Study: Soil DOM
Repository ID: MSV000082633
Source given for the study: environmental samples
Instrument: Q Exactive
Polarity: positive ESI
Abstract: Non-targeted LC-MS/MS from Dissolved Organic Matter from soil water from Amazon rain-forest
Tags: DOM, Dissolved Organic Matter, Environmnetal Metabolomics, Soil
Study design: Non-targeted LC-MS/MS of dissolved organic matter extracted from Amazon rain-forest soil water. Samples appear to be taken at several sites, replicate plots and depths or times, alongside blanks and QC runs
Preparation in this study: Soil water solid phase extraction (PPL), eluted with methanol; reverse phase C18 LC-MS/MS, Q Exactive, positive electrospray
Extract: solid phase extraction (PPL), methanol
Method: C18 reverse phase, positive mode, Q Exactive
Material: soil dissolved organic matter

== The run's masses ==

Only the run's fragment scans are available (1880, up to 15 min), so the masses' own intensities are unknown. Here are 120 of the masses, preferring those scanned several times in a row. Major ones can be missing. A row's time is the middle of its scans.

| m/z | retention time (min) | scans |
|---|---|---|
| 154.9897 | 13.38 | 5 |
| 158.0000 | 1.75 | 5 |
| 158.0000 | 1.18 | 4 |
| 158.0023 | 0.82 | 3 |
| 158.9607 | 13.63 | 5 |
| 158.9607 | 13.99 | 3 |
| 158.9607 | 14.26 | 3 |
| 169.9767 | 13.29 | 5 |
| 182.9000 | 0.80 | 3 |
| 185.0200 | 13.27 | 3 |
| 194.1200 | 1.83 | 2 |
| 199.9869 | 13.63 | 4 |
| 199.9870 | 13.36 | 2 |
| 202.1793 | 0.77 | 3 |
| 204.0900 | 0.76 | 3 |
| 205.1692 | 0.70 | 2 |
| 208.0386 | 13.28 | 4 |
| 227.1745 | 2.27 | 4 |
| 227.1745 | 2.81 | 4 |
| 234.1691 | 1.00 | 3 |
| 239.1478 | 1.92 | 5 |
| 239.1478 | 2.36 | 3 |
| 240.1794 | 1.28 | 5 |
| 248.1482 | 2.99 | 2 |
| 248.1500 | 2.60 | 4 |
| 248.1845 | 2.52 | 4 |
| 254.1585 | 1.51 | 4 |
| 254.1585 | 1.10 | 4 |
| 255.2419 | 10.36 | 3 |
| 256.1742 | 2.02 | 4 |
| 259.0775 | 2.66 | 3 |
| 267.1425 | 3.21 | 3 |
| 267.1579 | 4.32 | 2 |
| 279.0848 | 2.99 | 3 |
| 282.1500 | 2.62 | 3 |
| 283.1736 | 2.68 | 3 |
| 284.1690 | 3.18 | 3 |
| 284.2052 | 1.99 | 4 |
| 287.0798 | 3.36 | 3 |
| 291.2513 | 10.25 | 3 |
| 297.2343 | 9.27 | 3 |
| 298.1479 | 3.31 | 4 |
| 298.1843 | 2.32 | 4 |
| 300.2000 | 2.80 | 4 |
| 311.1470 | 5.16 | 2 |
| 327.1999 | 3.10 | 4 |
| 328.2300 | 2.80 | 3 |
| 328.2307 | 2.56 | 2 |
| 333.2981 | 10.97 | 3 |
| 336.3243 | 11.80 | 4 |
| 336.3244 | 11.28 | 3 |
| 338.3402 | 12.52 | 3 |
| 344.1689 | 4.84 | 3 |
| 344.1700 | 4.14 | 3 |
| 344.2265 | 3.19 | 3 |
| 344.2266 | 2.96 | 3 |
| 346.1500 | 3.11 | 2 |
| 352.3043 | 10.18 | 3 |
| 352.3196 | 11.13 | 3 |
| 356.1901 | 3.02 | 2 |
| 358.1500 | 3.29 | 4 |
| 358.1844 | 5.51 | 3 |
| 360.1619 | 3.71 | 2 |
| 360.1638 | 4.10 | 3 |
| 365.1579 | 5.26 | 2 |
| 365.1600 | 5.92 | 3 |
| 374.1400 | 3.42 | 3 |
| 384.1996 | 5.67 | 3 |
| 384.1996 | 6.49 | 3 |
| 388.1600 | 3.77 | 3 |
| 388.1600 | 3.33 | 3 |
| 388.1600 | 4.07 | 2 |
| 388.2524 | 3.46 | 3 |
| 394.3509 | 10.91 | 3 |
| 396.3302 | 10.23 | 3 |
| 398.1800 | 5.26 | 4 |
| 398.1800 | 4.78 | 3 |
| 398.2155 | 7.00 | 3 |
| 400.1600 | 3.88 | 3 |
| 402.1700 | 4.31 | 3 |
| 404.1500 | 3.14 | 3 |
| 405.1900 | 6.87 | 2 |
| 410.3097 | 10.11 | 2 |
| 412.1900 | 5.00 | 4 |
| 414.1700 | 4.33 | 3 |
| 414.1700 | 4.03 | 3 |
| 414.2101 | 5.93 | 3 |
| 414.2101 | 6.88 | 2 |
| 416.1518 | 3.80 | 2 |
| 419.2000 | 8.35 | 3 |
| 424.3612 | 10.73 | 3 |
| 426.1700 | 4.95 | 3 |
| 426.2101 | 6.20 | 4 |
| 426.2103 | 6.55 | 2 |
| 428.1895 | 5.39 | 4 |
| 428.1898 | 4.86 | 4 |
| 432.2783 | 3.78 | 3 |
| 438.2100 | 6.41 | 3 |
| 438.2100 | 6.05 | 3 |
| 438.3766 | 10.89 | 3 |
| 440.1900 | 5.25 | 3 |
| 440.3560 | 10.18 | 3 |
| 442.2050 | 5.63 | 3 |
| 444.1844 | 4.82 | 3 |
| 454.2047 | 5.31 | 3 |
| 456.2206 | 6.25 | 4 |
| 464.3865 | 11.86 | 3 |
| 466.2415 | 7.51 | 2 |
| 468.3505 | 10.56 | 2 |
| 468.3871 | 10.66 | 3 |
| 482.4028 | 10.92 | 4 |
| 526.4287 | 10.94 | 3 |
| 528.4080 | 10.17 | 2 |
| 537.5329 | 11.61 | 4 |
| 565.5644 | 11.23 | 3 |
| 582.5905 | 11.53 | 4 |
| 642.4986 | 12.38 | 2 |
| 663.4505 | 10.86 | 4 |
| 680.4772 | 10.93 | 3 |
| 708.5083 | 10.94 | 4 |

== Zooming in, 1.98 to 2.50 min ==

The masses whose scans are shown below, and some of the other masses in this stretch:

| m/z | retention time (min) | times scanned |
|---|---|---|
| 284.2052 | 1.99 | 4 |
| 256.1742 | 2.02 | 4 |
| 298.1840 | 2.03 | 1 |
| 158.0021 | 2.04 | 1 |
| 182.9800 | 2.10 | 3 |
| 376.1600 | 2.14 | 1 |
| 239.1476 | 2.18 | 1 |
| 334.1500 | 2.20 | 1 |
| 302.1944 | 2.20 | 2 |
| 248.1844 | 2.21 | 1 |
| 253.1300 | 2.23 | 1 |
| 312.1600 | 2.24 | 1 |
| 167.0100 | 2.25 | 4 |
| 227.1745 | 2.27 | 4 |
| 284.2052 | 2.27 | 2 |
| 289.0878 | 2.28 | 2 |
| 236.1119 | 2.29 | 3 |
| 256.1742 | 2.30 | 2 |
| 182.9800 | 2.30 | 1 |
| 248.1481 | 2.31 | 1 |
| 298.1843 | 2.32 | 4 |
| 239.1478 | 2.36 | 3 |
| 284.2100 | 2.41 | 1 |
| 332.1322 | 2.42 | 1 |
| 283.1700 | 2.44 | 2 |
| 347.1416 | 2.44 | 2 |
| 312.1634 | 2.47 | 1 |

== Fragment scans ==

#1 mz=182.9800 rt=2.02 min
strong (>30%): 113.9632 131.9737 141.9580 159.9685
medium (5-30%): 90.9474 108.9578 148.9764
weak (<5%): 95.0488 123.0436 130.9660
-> Likely inorganic or metal-containing ion. Confidence 0.80.

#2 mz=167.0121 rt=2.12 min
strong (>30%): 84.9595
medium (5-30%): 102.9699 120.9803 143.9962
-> Likely inorganic or metal-containing ion. Confidence 0.80.

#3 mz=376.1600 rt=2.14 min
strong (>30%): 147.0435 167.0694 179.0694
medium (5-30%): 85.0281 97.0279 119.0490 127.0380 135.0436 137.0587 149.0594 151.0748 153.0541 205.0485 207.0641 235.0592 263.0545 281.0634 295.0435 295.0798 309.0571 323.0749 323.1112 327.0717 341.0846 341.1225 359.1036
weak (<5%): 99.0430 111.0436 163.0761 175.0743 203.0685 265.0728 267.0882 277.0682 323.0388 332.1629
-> Likely formula C16H22O9 ([M+NH4]+, ion C16H26NO9+). Confidence 0.93.
Peak formulas, by exact mass: 341.1225: C16H21O8+ loss of H2O + NH3; 323.1112: C16H19O7+ loss of 2 H2O + NH3; 295.0798: C14H15O7+; 281.0634: C13H13O7+; 263.0545: C13H11O6+; 205.0485: C11H9O4+; 203.0685: C12H11O3+; 179.0694: C10H11O3+; 175.0743: C11H11O2+; 167.0694: C9H11O3+; 153.0541: C8H9O3+; 151.0748: C9H11O2+; 149.0594: C9H9O2+; 147.0435: C9H7O2+; 137.0587: C8H9O2+; 135.0436: C8H7O2+; 127.0380: C6H7O3+; 119.0490: C8H7O+; 111.0436: C6H7O2+; 99.0430: C5H7O2+; 97.0279: C5H5O2+; 85.0281: C4H5O2+
Structure candidates for C16H22O9 [M+NH4]+, most likely first: COc1cc(C2OC3OC(CO)C(O)C(O)C3OC2CO)ccc1O (0.04); COc1cc(C2OC2CO)ccc1OC1OC(CO)C(O)C(O)C1O (in silico) (0.04); COc1cc(C2OC3C(OC2CO)OC(CO)C(O)C3O)ccc1O (0.03); something else (0.89)

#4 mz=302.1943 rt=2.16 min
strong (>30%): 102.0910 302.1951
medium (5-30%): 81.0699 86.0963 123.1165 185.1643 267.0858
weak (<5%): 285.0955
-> [M+H]+ of C15H27NO5; best candidate, uncertain: CC1(C)CC(OC(=O)CCC(=O)O)CC(C)(C)N1CCO. Confidence 0.61.
Peak formulas, by exact mass: 302.1951: precursor; 123.1165: C9H15+; 102.0910: C5H12NO+; 86.0963: C5H12N+; 81.0699: C6H9+
Structure candidates for C15H27NO5 [M+H]+, most likely first: CC1(C)CC(OC(=O)CCC(=O)O)CC(C)(C)N1CCO (0.61); CC1(C)CC(O)CC(C)(C)N1CCOC(=O)CCC(=O)O (0.05); CCON1C(C)(C)CC(OC(=O)CCC(=O)O)CC1(C)C (0.04); CC(O)N1C(C)(C)CC(OC(=O)CCC(=O)O)CC1(C)C (0.03); something else (0.27)

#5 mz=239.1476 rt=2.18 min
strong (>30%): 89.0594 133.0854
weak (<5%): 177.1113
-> [M+H]+ of C10H22O6, probably pentaethylene glycol, OCCOCCOCCOCCOCCO. Confidence 0.90. Class: Organooxygen compounds.
Peak formulas, by exact mass: 177.1113: C8H17O4+ loss of C2H6O2; 133.0854: C6H13O3+; 89.0594: C4H9O2+
Structure candidates for C10H22O6 [M+H]+, most likely first: pentaethylene glycol, OCCOCCOCCOCCOCCO (0.90); something else (0.10)

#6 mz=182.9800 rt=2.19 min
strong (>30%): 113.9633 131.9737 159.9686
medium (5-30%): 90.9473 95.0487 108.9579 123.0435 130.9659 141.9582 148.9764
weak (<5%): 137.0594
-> Likely inorganic or metal-containing ion. Confidence 0.80.

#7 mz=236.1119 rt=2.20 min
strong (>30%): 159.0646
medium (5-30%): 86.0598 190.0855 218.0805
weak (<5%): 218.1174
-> [M+NH4]+ of C9H14O6, probably triacetin, CC(=O)OCC(COC(C)=O)OC(C)=O. Confidence 0.80.
Peak formulas, by exact mass: 159.0646: C7H11O4+ loss of C2H7NO2
Structure candidates for C9H14O6 [M+NH4]+, most likely first: triacetin, CC(=O)OCC(COC(C)=O)OC(C)=O (0.80); 1,1-diacetyloxypropan-2-yl acetate, CC(=O)OC(C)C(OC(C)=O)OC(C)=O (0.04); something else (0.16)

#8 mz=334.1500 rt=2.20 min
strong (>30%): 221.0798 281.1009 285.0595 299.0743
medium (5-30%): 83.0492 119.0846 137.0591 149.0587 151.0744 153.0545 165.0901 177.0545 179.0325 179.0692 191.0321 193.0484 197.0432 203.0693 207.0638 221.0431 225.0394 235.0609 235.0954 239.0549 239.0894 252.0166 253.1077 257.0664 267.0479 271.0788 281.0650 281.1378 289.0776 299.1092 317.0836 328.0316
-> Likely metal adduct ion. Confidence 0.65.

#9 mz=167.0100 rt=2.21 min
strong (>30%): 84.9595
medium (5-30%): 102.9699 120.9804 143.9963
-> Likely calcium adduct ion: CaC3H8N2O2Na+. Confidence 0.86.

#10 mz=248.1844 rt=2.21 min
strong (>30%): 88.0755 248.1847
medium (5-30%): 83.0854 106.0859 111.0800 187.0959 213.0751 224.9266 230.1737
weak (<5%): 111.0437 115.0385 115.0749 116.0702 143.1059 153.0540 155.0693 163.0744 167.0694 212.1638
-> The ion is C12H26NO4+. Confidence 0.99.
Peak formulas, by exact mass: 248.1847: precursor; 230.1737: C12H24NO3+ loss of H2O; 212.1638: C12H22NO2+ loss of 2 H2O; 143.1059: C8H15O2+; 116.0702: C5H10NO2+; 115.0749: C6H11O2+; 115.0385: C5H7O3+; 111.0800: C7H11O+; 111.0437: C6H7O2+; 106.0859: C4H12NO2+; 88.0755: C4H10NO+; 83.0854: C6H11+

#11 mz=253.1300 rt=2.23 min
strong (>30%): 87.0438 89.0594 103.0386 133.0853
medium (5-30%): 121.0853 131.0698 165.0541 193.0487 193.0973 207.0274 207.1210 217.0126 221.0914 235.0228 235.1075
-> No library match. No confident formula. By mass alone: 133.0853 C6H13O3+, 131.0698 C6H11O3+, 121.0853 C5H13O3+, 103.0386 C4H7O3+, 89.0594 C4H9O2+, 87.0438 C4H7O2+. Often a marker: 133.0853 (polyethylene glycol unit), 89.0594 (polyethylene glycol unit); isomers are possible.

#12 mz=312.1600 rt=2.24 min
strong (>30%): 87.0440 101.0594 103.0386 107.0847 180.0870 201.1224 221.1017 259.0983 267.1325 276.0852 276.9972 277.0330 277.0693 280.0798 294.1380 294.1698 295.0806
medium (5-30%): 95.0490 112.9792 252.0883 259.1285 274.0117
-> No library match. No confident formula. By mass alone: 107.0847 C8H11+, 103.0386 C4H7O3+, 101.0594 C5H9O2+, 95.0490 C6H7O+, 87.0440 C4H7O2+.

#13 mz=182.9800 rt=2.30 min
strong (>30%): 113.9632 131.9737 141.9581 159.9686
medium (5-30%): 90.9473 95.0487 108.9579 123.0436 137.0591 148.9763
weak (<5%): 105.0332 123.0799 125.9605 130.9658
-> Likely inorganic or metal-containing ion. Confidence 0.80.

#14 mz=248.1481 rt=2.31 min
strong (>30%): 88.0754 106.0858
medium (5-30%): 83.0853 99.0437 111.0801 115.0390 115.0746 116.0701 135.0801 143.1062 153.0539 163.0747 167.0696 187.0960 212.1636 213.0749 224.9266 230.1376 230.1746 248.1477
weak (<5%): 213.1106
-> Ion formula probably C11H22NO5+. This spectrum alone may not be enough to confirm it. Confidence 0.54.
Peak formulas, by exact mass: 248.1477: precursor; 230.1376: C11H20NO4+ loss of H2O; 213.1106: C11H17O4+ loss of H2O + NH3; 187.0960: C9H15O4+ loss of C2H7NO; 167.0696: C9H11O3+; 163.0747: C10H11O2+; 153.0539: C8H9O3+; 143.1062: C8H15O2+; 135.0801: C9H11O+; 115.0746: C6H11O2+; 115.0390: C5H7O3+; 111.0801: C7H11O+; 99.0437: C5H7O2+; 83.0853: C6H11+

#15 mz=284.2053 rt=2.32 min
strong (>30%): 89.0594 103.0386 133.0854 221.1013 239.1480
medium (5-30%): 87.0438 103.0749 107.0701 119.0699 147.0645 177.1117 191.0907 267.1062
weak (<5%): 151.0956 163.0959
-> Likely formula C12H26O6 ([M+NH4]+, ion C12H30NO6+). Confidence 0.90.
Peak formulas, by exact mass: 239.1480: C10H23O6+ loss of C2H7N; 151.0956: C6H15O4+; 147.0645: C6H11O4+; 133.0854: C6H13O3+; 119.0699: C5H11O3+; 107.0701: C4H11O3+; 103.0749: C5H11O2+; 103.0386: C4H7O3+; 89.0594: C4H9O2+; 87.0438: C4H7O2+

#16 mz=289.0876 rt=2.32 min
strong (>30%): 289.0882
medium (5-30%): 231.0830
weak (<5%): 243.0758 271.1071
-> Ion formula probably C10H18NaO8+. Confidence 0.64.
Peak formulas, by exact mass: 289.0882: precursor; 231.0830: C8H16NaO6+ loss of C2H2O2

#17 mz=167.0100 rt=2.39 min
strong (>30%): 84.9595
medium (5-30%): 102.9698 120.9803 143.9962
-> Likely calcium adduct ion: CaC3H8N2O2Na+. Confidence 0.86.

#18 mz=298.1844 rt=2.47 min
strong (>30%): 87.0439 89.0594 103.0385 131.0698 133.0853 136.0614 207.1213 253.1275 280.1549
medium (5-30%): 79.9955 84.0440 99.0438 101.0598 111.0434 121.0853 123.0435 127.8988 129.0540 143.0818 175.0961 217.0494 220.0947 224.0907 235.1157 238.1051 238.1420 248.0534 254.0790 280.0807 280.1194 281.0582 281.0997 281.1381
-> The ion is C12H28NO7+. This scan alone may not settle the call. Confidence 0.92.
Peak formulas, by exact mass: 253.1275: C10H21O7+ loss of C2H7N; 235.1157: C10H19O6+; 207.1213: C9H19O5+ loss of C3H9NO2; 133.0853: C6H13O3+; 131.0698: C6H11O3+; 129.0540: C6H9O3+; 123.0435: C7H7O2+; 121.0853: C5H13O3+; 111.0434: C6H7O2+; 103.0385: C4H7O3+; 101.0598: C5H9O2+; 99.0438: C5H7O2+; 89.0594: C4H9O2+; 87.0439: C4H7O2+

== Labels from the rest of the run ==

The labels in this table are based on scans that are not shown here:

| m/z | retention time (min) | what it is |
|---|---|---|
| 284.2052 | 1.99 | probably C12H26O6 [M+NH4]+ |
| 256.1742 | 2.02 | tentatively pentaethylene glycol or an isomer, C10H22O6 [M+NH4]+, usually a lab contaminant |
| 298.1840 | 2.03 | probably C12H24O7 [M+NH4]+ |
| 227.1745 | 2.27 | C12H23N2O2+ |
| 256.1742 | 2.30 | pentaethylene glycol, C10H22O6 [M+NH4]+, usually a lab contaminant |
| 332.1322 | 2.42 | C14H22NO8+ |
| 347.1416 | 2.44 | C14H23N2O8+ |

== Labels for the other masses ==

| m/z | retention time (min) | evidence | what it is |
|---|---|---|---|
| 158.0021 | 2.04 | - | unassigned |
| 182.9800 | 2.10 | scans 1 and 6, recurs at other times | probably an inorganic or metal-containing ion (perhaps background, or a peak's tail) |
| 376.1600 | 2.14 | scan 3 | probably C16H22O9 [M+NH4]+ |
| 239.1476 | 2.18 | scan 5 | likely pentaethylene glycol, C10H22O6 [M+H]+, usually a lab contaminant |
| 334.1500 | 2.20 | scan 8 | probably a metal adduct ion |
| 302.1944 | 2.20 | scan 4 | tentatively CC1(C)CC(OC(=O)CCC(=O)O)CC(C)(C)N1CCO, C15H27NO5 [M+H]+, usually a lab contaminant |
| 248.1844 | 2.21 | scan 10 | C12H26NO4+ |
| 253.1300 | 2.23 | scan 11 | unassigned |
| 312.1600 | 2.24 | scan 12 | unassigned |
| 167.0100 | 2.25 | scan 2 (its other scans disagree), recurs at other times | probably an inorganic or metal-containing ion (perhaps background, or a peak's tail) |
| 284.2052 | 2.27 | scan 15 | probably C12H26O6 [M+NH4]+ |
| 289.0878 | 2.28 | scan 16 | tentatively C10H18NaO8+ |
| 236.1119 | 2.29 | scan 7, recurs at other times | likely triacetin, C9H14O6 [M+NH4]+ (perhaps background, or a peak's tail) |
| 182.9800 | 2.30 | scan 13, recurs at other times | probably an inorganic or metal-containing ion (perhaps background, or a peak's tail) |
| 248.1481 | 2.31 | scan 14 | tentatively C11H22NO5+ |
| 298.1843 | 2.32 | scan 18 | probably C12H28NO7+ |
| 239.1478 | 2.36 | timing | probably [M+H]+ of the molecule that gives 256.1742 (pentaethylene glycol), usually a lab contaminant |
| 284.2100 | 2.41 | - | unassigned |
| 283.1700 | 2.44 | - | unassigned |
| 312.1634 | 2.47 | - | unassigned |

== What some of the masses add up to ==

- At 2.30 min, 2 masses probably come from one molecule, pentaethylene glycol (C10H22O6), usually a lab contaminant: 256.1742 [M+NH4]+ and 239.1478 [M+H]+.